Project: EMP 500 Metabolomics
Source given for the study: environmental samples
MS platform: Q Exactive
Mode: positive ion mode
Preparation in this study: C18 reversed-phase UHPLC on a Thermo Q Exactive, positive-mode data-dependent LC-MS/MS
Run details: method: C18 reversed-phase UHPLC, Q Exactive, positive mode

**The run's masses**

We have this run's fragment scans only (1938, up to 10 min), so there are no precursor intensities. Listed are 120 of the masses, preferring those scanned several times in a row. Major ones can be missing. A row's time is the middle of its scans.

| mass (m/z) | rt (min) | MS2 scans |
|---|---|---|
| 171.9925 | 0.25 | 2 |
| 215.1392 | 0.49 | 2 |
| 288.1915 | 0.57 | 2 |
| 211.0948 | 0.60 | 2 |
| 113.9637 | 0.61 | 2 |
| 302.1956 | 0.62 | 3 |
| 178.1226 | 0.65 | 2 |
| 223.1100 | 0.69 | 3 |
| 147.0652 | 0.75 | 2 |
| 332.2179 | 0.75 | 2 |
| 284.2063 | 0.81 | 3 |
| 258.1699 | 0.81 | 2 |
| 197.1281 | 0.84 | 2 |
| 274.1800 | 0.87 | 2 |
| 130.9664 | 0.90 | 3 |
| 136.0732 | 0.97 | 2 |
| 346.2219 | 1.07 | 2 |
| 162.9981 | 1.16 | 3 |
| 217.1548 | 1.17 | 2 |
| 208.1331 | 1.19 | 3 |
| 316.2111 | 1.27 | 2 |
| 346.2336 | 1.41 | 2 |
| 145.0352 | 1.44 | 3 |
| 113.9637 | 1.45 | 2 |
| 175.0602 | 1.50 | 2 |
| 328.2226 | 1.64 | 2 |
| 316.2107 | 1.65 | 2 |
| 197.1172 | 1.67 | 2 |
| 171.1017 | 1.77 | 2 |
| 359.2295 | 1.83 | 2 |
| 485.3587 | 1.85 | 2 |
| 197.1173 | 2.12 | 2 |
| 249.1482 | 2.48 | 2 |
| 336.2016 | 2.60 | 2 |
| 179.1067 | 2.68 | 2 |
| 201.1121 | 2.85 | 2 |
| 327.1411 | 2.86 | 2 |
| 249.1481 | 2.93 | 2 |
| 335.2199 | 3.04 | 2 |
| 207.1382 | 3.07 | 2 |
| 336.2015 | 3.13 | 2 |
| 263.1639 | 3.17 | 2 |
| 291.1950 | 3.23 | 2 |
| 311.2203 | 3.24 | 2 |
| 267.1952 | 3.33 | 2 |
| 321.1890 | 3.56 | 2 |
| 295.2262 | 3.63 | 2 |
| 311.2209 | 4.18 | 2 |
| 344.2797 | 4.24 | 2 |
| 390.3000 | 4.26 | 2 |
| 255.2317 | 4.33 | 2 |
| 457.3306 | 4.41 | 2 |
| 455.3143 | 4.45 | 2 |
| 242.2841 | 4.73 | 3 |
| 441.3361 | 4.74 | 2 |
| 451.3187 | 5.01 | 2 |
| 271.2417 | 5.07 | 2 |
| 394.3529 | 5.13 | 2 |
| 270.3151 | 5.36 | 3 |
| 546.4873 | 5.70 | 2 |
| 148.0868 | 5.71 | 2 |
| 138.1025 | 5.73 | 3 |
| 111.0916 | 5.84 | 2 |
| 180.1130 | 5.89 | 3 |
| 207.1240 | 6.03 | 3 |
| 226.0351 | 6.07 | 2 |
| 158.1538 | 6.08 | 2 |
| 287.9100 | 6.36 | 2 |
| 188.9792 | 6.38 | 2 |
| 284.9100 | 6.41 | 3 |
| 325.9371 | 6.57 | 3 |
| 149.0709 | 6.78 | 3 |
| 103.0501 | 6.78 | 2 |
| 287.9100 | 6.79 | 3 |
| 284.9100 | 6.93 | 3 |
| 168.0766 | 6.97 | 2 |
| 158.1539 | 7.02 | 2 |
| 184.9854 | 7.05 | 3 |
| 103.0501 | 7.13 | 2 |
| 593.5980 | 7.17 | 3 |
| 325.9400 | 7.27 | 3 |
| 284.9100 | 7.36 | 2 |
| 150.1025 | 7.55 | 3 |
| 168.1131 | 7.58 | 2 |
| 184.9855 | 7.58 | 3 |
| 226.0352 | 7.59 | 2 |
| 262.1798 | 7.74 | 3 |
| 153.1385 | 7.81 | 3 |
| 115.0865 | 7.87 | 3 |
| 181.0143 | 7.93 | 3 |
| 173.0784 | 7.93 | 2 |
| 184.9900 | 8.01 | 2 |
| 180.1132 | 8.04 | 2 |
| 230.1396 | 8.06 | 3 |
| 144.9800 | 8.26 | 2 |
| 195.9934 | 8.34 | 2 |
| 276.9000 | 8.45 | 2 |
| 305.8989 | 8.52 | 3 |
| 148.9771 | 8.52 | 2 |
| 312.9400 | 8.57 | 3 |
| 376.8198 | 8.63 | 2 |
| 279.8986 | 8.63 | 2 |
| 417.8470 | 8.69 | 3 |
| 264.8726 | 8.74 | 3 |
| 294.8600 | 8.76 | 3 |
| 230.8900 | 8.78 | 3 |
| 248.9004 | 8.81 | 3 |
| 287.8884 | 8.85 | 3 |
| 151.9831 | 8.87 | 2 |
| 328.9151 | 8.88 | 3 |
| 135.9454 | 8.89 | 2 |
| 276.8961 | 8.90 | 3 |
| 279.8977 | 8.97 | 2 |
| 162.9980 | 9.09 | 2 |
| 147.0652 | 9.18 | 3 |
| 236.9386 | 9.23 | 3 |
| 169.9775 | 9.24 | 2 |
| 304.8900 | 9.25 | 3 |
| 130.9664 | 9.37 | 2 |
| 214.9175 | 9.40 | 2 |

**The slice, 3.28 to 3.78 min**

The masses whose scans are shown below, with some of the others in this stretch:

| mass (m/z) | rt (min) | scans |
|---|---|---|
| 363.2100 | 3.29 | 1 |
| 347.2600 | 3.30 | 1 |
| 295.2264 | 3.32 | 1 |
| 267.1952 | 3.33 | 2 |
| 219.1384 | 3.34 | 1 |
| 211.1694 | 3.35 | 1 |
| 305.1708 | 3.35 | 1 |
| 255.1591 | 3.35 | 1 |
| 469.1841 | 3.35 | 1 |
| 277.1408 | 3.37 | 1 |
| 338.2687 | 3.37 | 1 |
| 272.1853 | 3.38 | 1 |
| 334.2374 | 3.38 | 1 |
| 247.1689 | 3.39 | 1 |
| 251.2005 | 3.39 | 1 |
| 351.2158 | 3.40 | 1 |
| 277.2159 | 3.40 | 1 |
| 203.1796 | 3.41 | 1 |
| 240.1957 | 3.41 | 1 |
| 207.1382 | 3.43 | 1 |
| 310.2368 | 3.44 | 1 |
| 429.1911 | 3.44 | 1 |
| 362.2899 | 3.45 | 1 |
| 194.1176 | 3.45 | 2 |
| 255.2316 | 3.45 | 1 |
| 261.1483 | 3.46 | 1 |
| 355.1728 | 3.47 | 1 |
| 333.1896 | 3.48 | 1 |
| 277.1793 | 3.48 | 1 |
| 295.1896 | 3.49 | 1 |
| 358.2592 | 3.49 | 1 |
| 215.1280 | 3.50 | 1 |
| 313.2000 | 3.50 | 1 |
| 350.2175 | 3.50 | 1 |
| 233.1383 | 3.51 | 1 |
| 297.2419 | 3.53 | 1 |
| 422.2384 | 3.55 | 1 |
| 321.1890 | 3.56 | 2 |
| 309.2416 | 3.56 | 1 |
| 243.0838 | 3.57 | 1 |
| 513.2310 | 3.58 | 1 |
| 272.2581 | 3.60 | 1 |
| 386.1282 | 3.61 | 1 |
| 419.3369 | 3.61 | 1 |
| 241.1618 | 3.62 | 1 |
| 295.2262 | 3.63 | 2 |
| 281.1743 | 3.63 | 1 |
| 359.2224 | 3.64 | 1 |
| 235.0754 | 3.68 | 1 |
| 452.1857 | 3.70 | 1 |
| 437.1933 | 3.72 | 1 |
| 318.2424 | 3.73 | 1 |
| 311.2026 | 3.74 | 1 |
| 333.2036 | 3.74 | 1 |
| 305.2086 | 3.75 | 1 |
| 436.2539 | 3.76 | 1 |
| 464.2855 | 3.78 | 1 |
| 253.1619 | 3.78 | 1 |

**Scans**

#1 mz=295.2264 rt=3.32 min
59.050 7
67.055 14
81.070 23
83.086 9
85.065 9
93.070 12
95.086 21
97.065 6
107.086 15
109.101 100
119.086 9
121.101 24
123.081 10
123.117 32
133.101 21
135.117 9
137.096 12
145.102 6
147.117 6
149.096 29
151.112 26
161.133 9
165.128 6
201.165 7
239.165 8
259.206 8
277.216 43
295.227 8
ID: Composition C18H31O3+; not identified further.
Fragment ions: 59.050 C3H7O+; 67.055 C5H7+; 81.070 C6H9+; 83.086 C6H11+; 85.065 C5H9O+; 93.070 C7H9+; 95.086 C7H11+; 97.065 C6H9O+; 107.086 C8H11+; 109.101 C8H13+; 119.086 C9H11+; 121.101 C9H13+; 123.081 C8H11O+; 123.117 C9H15+; 133.101 C10H13+; 135.117 C10H15+; 137.096 C9H13O+; 145.102 C11H13+; 147.117 C11H15+; 149.096 C10H13O+; 151.112 C10H15O+; 161.133 C12H17+; 165.128 C11H17O+; 201.165 C15H21+; 239.165 C14H23O3+ (C4H8 lost); 259.206 C18H27O+ (2 H2O lost); 277.216 C18H29O2+ (H2O lost); 295.227 C18H31O3+ precursor

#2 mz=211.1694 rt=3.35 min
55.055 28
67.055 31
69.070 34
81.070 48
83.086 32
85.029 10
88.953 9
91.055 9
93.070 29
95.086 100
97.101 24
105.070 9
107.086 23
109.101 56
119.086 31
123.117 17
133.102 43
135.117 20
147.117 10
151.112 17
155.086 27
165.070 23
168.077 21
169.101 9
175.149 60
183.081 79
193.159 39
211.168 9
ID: Likely the lipid FA 13:1;O (C13H24O3, [M+H-H2O]+).
Fragment ions: 55.055 C4H7+; 67.055 C5H7+; 69.070 C5H9+; 81.070 C6H9+; 83.086 C6H11+; 85.029 C4H5O2+; 91.055 C7H7+; 93.070 C7H9+; 95.086 C7H11+; 97.101 C7H13+; 105.070 C8H9+; 107.086 C8H11+; 109.101 C8H13+; 123.117 C9H15+ (C4H8O2 lost); 133.102 C10H13+; 135.117 C10H15+ (C3H8O2 lost); 147.117 C11H15+; 151.112 C10H15O+ (C3H8O lost); 175.149 C13H19+ (2 H2O lost); 193.159 C13H21O+ (H2O lost); 211.168 C13H23O2+ precursor

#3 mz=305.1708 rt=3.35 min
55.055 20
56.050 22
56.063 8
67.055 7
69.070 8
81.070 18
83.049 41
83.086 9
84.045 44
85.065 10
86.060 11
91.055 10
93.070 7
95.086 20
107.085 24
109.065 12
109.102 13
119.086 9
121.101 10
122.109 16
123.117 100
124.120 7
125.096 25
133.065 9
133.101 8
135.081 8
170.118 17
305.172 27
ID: Tentative composition C16H26NaO4+. A better scan would help confirm this.
Fragment ions: 55.055 C4H7+; 67.055 C5H7+; 69.070 C5H9+; 81.070 C6H9+; 83.049 C5H7O+; 83.086 C6H11+; 85.065 C5H9O+; 91.055 C7H7+; 93.070 C7H9+; 95.086 C7H11+; 107.085 C8H11+; 109.065 C7H9O+; 109.102 C8H13+; 119.086 C9H11+; 121.101 C9H13+; 123.117 C9H15+; 125.096 C8H13O+; 133.065 C9H9O+; 133.101 C10H13+; 135.081 C9H11O+; 305.172 C16H26NaO4+ precursor

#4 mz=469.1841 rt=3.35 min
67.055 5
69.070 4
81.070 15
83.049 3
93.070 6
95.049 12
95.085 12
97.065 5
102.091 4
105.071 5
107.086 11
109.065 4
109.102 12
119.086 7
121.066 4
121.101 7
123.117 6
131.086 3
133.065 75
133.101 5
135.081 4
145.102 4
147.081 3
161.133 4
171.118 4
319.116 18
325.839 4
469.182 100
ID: Tentative composition C24H30NaO8+. A better scan would help confirm this.
Fragment ions: 67.055 C5H7+; 69.070 C5H9+; 81.070 C6H9+; 83.049 C5H7O+; 93.070 C7H9+; 95.049 C6H7O+; 95.085 C7H11+; 97.065 C6H9O+; 105.071 C8H9+; 107.086 C8H11+; 109.065 C7H9O+; 109.102 C8H13+; 119.086 C9H11+; 121.066 C8H9O+; 121.101 C9H13+; 123.117 C9H15+; 131.086 C10H11+; 133.065 C9H9O+; 133.101 C10H13+; 135.081 C9H11O+; 145.102 C11H13+; 147.081 C10H11O+; 161.133 C12H17+; 319.116 C15H20NaO6+; 469.182 C24H30NaO8+ precursor

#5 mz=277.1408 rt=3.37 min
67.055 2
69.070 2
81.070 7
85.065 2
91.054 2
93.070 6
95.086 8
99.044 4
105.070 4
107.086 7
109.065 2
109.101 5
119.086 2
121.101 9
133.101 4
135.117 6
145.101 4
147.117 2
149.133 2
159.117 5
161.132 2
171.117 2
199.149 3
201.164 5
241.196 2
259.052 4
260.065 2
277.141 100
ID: Tentative composition C14H22NaO4+.
Fragment ions: 67.055 C5H7+; 69.070 C5H9+; 81.070 C6H9+; 85.065 C5H9O+; 91.054 C7H7+; 93.070 C7H9+; 95.086 C7H11+; 99.044 C5H7O2+; 105.070 C8H9+; 107.086 C8H11+; 109.065 C7H9O+; 109.101 C8H13+; 119.086 C9H11+; 121.101 C9H13+; 133.101 C10H13+; 135.117 C10H15+; 145.101 C11H13+; 147.117 C11H15+; 149.133 C11H17+; 159.117 C12H15+; 161.132 C12H17+; 171.117 C13H15+; 277.141 C14H22NaO4+ precursor

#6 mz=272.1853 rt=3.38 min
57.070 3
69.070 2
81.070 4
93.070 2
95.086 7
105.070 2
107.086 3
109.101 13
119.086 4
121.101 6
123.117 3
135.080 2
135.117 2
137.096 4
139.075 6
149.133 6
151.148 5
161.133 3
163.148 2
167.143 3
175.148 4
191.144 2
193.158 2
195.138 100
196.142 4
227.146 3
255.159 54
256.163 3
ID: Composition C14H26NO4+; not identified further.
Fragment ions: 95.086 C7H11+; 109.101 C8H13+; 121.101 C9H13+; 137.096 C9H13O+; 139.075 C8H11O2+; 149.133 C11H17+; 151.148 C11H19+; 195.138 C12H19O2+ (C2H7NO2 lost); 255.159 C14H23O4+ (NH3 lost)

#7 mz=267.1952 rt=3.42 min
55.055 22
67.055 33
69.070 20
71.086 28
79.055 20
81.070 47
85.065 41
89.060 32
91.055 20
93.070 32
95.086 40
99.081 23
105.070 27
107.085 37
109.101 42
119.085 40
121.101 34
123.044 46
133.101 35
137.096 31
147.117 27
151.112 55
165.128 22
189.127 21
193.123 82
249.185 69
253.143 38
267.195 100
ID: Likely formula C16H26O3 ([M+H]+, ion C16H27O3+).
Fragment ions: 55.055 C4H7+; 67.055 C5H7+; 69.070 C5H9+; 71.086 C5H11+; 79.055 C6H7+; 81.070 C6H9+; 85.065 C5H9O+; 91.055 C7H7+; 93.070 C7H9+; 95.086 C7H11+; 99.081 C6H11O+; 105.070 C8H9+; 107.085 C8H11+; 109.101 C8H13+; 119.085 C9H11+; 121.101 C9H13+; 123.044 C7H7O2+; 133.101 C10H13+; 137.096 C9H13O+; 147.117 C11H15+; 151.112 C10H15O+; 165.128 C11H17O+; 189.127 C13H17O+; 193.123 C12H17O2+ (C4H10O lost); 249.185 C16H25O2+ (H2O lost); 267.195 C16H27O3+ precursor

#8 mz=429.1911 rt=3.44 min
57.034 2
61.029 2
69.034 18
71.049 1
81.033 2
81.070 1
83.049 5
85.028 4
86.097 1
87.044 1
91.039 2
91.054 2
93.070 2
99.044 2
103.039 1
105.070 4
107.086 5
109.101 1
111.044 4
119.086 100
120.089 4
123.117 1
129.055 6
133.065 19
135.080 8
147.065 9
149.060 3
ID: Composition C24H29O7+; not identified further.
Fragment ions: 69.034 C4H5O+; 83.049 C5H7O+; 105.070 C8H9+; 107.086 C8H11+; 111.044 C6H7O2+; 119.086 C9H11+; 129.055 C6H9O3+; 133.065 C9H9O+; 135.080 C9H11O+; 147.065 C6H11O4+

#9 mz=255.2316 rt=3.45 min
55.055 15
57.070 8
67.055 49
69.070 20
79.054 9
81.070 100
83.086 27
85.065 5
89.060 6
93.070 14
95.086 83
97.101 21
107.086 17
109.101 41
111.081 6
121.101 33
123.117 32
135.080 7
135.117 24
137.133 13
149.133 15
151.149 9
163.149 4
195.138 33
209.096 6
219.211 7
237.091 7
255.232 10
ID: Composition C16H31O2+; not identified further.
Fragment ions: 55.055 C4H7+; 57.070 C4H9+; 67.055 C5H7+; 69.070 C5H9+; 79.054 C6H7+; 81.070 C6H9+; 83.086 C6H11+; 85.065 C5H9O+; 93.070 C7H9+; 95.086 C7H11+; 97.101 C7H13+; 107.086 C8H11+; 109.101 C8H13+; 111.081 C7H11O+; 121.101 C9H13+; 123.117 C9H15+; 135.117 C10H15+; 137.133 C10H17+; 151.149 C11H19+; 219.211 C16H27+ (2 H2O lost); 255.232 C16H31O2+ precursor

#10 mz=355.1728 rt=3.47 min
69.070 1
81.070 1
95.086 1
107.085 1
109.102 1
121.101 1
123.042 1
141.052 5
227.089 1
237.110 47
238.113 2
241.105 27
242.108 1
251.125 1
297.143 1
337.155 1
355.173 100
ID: Likely formula C16H28O7 ([M+Na]+, ion C16H28NaO7+).
Ranked candidates for C16H28O7 [M+Na]+: COC(=O)C(OC(=O)C(OC(=O)C(O)C(C)C)C(C)C)C(C)C 9%; CCCCC(O)C(=O)OC(=O)C(CCC)OC(=O)C(O)C(C)C 3%; something else 88%
Fragment ions: 141.052 C5H10NaO3+; 237.110 C11H18NaO4+; 241.105 C10H18NaO5+; 355.173 C16H28NaO7+ precursor

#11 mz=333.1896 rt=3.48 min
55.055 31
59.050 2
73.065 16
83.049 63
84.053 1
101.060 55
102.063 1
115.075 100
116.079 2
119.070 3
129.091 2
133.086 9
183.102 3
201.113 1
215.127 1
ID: Comes out with scan 10, and the two masses fit one molecule, C16H28O7, as [M+Na]+ there and [M+H]+ here. So this ion is probably C16H29O7+.
Fragment ions: 55.055 C4H7+; 73.065 C4H9O+; 83.049 C5H7O+; 101.060 C5H9O2+; 115.075 C6H11O2+; 133.086 C6H13O3+

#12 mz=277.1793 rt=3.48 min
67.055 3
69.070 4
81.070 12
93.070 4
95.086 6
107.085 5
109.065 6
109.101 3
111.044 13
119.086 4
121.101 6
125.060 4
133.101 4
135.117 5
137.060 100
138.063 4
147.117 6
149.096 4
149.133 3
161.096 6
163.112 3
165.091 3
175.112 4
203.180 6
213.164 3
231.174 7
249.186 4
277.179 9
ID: Composition C17H25O3+; not identified further.
Fragment ions: 81.070 C6H9+; 93.070 C7H9+; 95.086 C7H11+; 107.085 C8H11+; 109.065 C7H9O+; 111.044 C6H7O2+; 121.101 C9H13+; 133.101 C10H13+; 135.117 C10H15+; 137.060 C8H9O2+; 147.117 C11H15+; 161.096 C11H13O+; 175.112 C12H15O+; 203.180 C15H23+ (C2H2O3 lost); 231.174 C16H23O+ (CH2O2 lost); 249.186 C16H25O2+ (CO lost); 277.179 C17H25O3+ precursor

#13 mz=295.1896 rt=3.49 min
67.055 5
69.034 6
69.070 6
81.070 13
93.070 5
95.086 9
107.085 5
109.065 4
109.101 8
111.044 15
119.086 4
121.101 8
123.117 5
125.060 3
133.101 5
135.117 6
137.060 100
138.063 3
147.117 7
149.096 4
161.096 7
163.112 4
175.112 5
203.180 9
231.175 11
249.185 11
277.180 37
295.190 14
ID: Composition C17H27O4+; not identified further.
Fragment ions: 67.055 C5H7+; 69.034 C4H5O+; 69.070 C5H9+; 81.070 C6H9+; 93.070 C7H9+; 95.086 C7H11+; 107.085 C8H11+; 109.065 C7H9O+; 109.101 C8H13+; 111.044 C6H7O2+; 119.086 C9H11+; 121.101 C9H13+; 123.117 C9H15+; 133.101 C10H13+; 135.117 C10H15+; 137.060 C8H9O2+; 147.117 C11H15+; 161.096 C11H13O+; 175.112 C12H15O+; 203.180 C15H23+ (C2H4O4 lost); 231.175 C16H23O+ (CH2O2 + H2O lost); 249.185 C16H25O2+ (CH2O2 lost); 277.180 C17H25O3+ (H2O lost); 295.190 C17H27O4+ precursor

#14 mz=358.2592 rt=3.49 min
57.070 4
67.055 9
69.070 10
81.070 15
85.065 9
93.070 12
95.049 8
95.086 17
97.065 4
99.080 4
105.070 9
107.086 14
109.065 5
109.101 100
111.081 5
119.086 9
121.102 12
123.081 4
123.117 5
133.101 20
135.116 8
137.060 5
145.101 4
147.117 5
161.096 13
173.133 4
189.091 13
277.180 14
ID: Likely formula C19H32O5 ([M+NH4]+, ion C19H36NO5+).
Ranked candidates for C19H32O5 [M+NH4]+: manadoperoxide B, CCC=C(C)C=CCCCC1(OC)CC(C)C(CC(=O)OC)OO1 7%; CCOC1C(C)CC(C)C(=O)C=CC(C)(O)C(CC)OC(=O)C1C 6%; CCOC1OCC2(C)CC(C)(C)C3C(OC(C)=O)CC(C)C1C32O 6%; something else 81%
Fragment ions: 57.070 C4H9+; 67.055 C5H7+; 69.070 C5H9+; 81.070 C6H9+; 85.065 C5H9O+; 93.070 C7H9+; 95.049 C6H7O+; 95.086 C7H11+; 97.065 C6H9O+; 99.080 C6H11O+; 105.070 C8H9+; 107.086 C8H11+; 109.065 C7H9O+; 109.101 C8H13+; 111.081 C7H11O+; 119.086 C9H11+; 121.102 C9H13+; 123.081 C8H11O+; 123.117 C9H15+; 133.101 C10H13+; 135.116 C10H15+; 137.060 C8H9O2+; 145.101 C11H13+; 147.117 C11H15+; 161.096 C11H13O+; 173.133 C13H17+; 189.091 C12H13O2+; 277.180 C17H25O3+

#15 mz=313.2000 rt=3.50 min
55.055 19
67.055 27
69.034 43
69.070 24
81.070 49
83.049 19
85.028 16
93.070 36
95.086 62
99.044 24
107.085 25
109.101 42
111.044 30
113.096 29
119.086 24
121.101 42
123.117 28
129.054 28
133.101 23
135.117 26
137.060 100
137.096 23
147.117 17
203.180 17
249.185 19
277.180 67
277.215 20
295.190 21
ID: Tentative composition C17H29O5+.
Fragment ions: 55.055 C4H7+; 67.055 C5H7+; 69.034 C4H5O+; 69.070 C5H9+; 81.070 C6H9+; 83.049 C5H7O+; 85.028 C4H5O2+; 93.070 C7H9+; 95.086 C7H11+; 99.044 C5H7O2+; 107.085 C8H11+; 109.101 C8H13+; 111.044 C6H7O2+; 113.096 C7H13O+; 119.086 C9H11+; 121.101 C9H13+; 123.117 C9H15+; 129.054 C6H9O3+; 133.101 C10H13+; 135.117 C10H15+; 137.060 C8H9O2+; 137.096 C9H13O+; 147.117 C11H15+; 203.180 C15H23+; 249.185 C16H25O2+ (CH2O2 + H2O lost); 277.180 C17H25O3+ (2 H2O lost); 295.190 C17H27O4+ (H2O lost)

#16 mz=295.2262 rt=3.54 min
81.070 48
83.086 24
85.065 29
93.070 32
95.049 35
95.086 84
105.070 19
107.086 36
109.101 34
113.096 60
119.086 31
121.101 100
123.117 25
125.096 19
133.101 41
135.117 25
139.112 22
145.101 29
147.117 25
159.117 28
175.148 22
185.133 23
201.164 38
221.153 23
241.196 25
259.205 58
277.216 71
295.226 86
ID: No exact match. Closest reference: Androstane-3,17-diol, CC12CCC3C(CCC4CC(O)CCC43C)C1CCC2O ([M+H]+ 293.2475), shifted by +1.9793 (+O -CH2). Ion C18H31O3+, neutral C18H30O3. The formula is firmer than the structure.
Fragment ions: 81.070 C6H9+; 83.086 C6H11+; 85.065 C5H9O+; 93.070 C7H9+; 95.049 C6H7O+; 95.086 C7H11+; 105.070 C8H9+; 107.086 C8H11+; 109.101 C8H13+; 119.086 C9H11+; 121.101 C9H13+; 123.117 C9H15+; 125.096 C8H13O+; 133.101 C10H13+; 135.117 C10H15+; 139.112 C9H15O+; 145.101 C11H13+; 147.117 C11H15+; 159.117 C12H15+; 175.148 C13H19+; 201.164 C15H21+; 259.205 C18H27O+ (2 H2O lost); 277.216 C18H29O2+ (H2O lost); 295.226 C18H31O3+ precursor

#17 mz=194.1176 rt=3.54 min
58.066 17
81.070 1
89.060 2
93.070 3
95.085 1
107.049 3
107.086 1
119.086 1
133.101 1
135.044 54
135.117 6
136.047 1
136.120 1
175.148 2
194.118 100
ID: Composition C11H16NO2+; not identified further.
Fragment ions: 58.066 C3H8N+; 93.070 C7H9+; 107.049 C7H7O+ (C4H9NO lost); 135.044 C8H7O2+ (C3H9N lost); 135.117 C10H15+ (CHNO2 lost); 194.118 C11H16NO2+ precursor

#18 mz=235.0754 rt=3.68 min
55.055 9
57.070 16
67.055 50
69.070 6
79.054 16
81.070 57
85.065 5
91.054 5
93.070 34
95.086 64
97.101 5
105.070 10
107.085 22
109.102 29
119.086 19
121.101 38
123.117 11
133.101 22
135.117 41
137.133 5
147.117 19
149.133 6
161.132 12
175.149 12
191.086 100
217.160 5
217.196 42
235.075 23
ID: Precursor loses CO2 to 191.086. Fragments with one fitting formula: 123.117 C9H15+, 109.102 C8H13+, 95.086 C7H11+, 93.070 C7H9+, 81.070 C6H9+, 79.054 C6H7+, 69.070 C5H9+, 67.055 C5H7+, 57.070 C4H9+, 55.055 C4H7+. Ranked ion formulas (unconfirmed): C16H11O2+ 0.25. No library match.

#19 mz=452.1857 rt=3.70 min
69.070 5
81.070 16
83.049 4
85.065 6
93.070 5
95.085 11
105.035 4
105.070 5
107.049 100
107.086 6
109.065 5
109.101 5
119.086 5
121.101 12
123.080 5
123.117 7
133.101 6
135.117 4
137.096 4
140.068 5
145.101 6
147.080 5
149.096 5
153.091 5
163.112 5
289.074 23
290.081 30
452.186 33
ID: Ranked ion formulas (unconfirmed): C29H26NO4+ 0.70. Top candidate: [M+H]+ of C29H25NO4. Assuming C29H26NO4+: assigned product ions: 290.081 C18H12NO3+, 163.112 C11H15O+, 153.091 C9H13O2+, 149.096 C10H13O+, 147.080 C10H11O+, 145.101 C11H13+, 133.101 C10H13+, 123.117 C9H15+, 123.080 C8H11O+, 121.101 C9H13+, 119.086 C9H11+, 109.101 C8H13+, 109.065 C7H9O+, 107.086 C8H11+, 107.049 C7H7O+, 105.070 C8H9+, 95.085 C7H11+, 93.070 C7H9+, 85.065 C5H9O+, 83.049 C5H7O+, 81.070 C6H9+, 69.070 C5H9+. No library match.

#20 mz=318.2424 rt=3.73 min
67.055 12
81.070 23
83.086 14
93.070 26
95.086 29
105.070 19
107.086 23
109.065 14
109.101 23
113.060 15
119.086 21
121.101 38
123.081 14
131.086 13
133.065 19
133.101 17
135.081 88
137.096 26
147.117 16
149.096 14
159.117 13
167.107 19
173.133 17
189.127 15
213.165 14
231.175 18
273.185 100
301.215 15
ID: Composition C20H32NO2+; not identified further.
Fragment ions: 67.055 C5H7+; 81.070 C6H9+; 83.086 C6H11+; 93.070 C7H9+; 95.086 C7H11+; 105.070 C8H9+; 107.086 C8H11+; 109.065 C7H9O+; 109.101 C8H13+; 113.060 C6H9O2+; 119.086 C9H11+; 121.101 C9H13+; 123.081 C8H11O+; 131.086 C10H11+; 133.065 C9H9O+; 133.101 C10H13+; 135.081 C9H11O+; 137.096 C9H13O+; 147.117 C11H15+; 149.096 C10H13O+; 159.117 C12H15+; 167.107 C10H15O2+; 173.133 C13H17+; 189.127 C13H17O+; 213.165 C16H21+; 231.175 C16H23O+ (C4H9NO lost); 273.185 C18H25O2+ (C2H7N lost); 301.215 C20H29O2+ (NH3 lost)

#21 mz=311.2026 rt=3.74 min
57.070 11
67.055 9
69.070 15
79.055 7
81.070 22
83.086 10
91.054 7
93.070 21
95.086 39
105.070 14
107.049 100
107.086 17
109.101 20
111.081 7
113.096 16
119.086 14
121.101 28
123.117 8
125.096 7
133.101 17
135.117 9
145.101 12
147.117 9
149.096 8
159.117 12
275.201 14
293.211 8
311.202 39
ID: Best formula C18H30O2S as [M+H]+; not identified further.
Fragment ions: 57.070 C4H9+; 67.055 C5H7+; 69.070 C5H9+; 79.055 C6H7+; 81.070 C6H9+; 83.086 C6H11+; 91.054 C7H7+; 93.070 C7H9+; 95.086 C7H11+; 105.070 C8H9+; 107.049 C7H7O+; 107.086 C8H11+; 109.101 C8H13+; 111.081 C7H11O+; 113.096 C7H13O+; 119.086 C9H11+; 121.101 C9H13+; 123.117 C9H15+; 125.096 C8H13O+; 133.101 C10H13+; 135.117 C10H15+; 145.101 C11H13+; 147.117 C11H15+; 149.096 C10H13O+; 159.117 C12H15+; 275.201 C18H27O2+; 311.202 C18H31O2S+ precursor

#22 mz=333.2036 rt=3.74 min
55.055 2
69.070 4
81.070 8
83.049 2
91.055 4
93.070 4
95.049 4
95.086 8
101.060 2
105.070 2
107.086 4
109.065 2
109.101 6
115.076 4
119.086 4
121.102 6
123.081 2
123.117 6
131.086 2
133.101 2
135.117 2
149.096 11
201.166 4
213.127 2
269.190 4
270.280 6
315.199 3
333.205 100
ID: Likely formula C18H30O4 ([M+Na]+, ion C18H30NaO4+).
Fragment ions: 55.055 C4H7+; 69.070 C5H9+; 81.070 C6H9+; 83.049 C5H7O+; 91.055 C7H7+; 93.070 C7H9+; 95.049 C6H7O+; 95.086 C7H11+; 101.060 C5H9O2+; 105.070 C8H9+; 107.086 C8H11+; 109.065 C7H9O+; 109.101 C8H13+; 115.076 C6H11O2+; 119.086 C9H11+; 121.102 C9H13+; 123.081 C8H11O+; 123.117 C9H15+; 131.086 C10H11+; 133.101 C10H13+; 135.117 C10H15+; 149.096 C10H13O+; 213.127 C15H17O+; 333.205 C18H30NaO4+ precursor

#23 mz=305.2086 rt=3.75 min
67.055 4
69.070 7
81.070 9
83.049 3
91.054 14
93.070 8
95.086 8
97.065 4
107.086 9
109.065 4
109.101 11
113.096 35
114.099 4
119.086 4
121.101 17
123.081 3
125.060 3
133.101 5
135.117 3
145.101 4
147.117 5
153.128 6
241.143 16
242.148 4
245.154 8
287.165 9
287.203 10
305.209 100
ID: Composition C17H30NaO3+; not identified further. Another ion of the same compound would help confirm this.
Fragment ions: 67.055 C5H7+; 69.070 C5H9+; 81.070 C6H9+; 83.049 C5H7O+; 91.054 C7H7+; 93.070 C7H9+; 95.086 C7H11+; 97.065 C6H9O+; 107.086 C8H11+; 109.065 C7H9O+; 109.101 C8H13+; 113.096 C7H13O+; 119.086 C9H11+; 121.101 C9H13+; 123.081 C8H11O+; 125.060 C7H9O2+; 133.101 C10H13+; 135.117 C10H15+; 145.101 C11H13+; 147.117 C11H15+; 153.128 C10H17O+; 305.209 C17H30NaO3+ precursor

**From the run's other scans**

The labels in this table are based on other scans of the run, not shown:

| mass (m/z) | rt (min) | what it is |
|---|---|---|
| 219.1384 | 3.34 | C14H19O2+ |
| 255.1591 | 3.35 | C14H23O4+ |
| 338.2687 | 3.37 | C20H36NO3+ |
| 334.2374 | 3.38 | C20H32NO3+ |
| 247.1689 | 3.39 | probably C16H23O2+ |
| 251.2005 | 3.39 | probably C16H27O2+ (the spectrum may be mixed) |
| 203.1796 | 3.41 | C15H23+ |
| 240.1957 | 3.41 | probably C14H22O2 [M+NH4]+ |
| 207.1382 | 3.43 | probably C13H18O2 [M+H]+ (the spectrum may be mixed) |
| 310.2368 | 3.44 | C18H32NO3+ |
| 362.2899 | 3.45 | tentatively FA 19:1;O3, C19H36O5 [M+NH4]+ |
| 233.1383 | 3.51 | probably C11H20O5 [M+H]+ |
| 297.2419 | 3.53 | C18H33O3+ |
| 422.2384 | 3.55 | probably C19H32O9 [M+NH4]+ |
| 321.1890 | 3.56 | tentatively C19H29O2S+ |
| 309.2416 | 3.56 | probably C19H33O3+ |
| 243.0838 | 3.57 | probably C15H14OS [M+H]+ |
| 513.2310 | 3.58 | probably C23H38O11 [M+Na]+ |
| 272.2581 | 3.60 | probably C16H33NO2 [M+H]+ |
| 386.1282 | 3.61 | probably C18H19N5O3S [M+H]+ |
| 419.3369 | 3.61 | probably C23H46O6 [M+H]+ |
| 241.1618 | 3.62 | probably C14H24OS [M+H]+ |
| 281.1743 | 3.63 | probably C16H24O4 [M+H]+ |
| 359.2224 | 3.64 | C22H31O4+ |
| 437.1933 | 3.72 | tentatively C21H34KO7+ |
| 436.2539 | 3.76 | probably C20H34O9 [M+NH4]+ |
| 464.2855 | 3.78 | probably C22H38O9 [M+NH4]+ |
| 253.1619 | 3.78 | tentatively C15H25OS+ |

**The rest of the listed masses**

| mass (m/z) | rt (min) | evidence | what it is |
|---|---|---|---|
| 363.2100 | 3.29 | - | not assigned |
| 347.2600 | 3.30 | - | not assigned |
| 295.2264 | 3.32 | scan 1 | C18H31O3+ |
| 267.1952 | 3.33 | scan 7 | probably C16H26O3 [M+H]+ |
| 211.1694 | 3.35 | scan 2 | likely FA 13:1;O, C13H24O3 [M+H-H2O]+ |
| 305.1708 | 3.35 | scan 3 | tentatively C16H26NaO4+ |
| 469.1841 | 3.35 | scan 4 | tentatively C24H30NaO8+ |
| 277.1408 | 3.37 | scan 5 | tentatively C14H22NaO4+ |
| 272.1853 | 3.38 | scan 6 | C14H26NO4+ |
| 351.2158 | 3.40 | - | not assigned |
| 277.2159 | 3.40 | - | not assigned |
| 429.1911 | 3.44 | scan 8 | C24H29O7+ |
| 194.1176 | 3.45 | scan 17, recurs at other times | C11H16NO2+ (perhaps background, or a peak's tail) |
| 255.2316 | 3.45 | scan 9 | C16H31O2+ |
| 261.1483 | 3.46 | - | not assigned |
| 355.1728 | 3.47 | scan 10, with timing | probably [M+Na]+ of the molecule that gives 333.1896 (C16H28O7) |
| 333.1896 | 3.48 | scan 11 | probably C16H28O7 [M+H]+ |
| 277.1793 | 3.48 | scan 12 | C17H25O3+ |
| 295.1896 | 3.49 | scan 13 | C17H27O4+ |
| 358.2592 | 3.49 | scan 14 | probably C19H32O5 [M+NH4]+ |
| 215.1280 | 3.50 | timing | probably [M+H-H2O]+ of the molecule that gives 233.1383 (C11H20O5) |
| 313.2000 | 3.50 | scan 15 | tentatively C17H29O5+ |
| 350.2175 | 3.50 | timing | probably [M+NH4]+ of the molecule that gives 333.1896 (C16H28O7) |
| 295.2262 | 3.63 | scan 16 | probably C18H30O3 [M+H]+ |
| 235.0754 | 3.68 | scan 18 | not assigned |
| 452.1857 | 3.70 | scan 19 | not assigned |
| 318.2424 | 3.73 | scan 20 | C20H32NO2+ |
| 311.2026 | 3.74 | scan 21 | probably C18H30O2S [M+H]+ |
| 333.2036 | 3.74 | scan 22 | probably C18H30O4 [M+Na]+ |
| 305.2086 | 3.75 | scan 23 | probably C17H30NaO3+ |

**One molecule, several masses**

- At 3.48 min, 3 masses probably come from one molecule, C16H28O7: 333.1896 [M+H]+, 355.1728 [M+Na]+ and 350.2175 [M+NH4]+.
- At 3.51 min, 2 masses probably come from one molecule, C11H20O5: 233.1383 [M+H]+ and 215.1280 [M+H-H2O]+.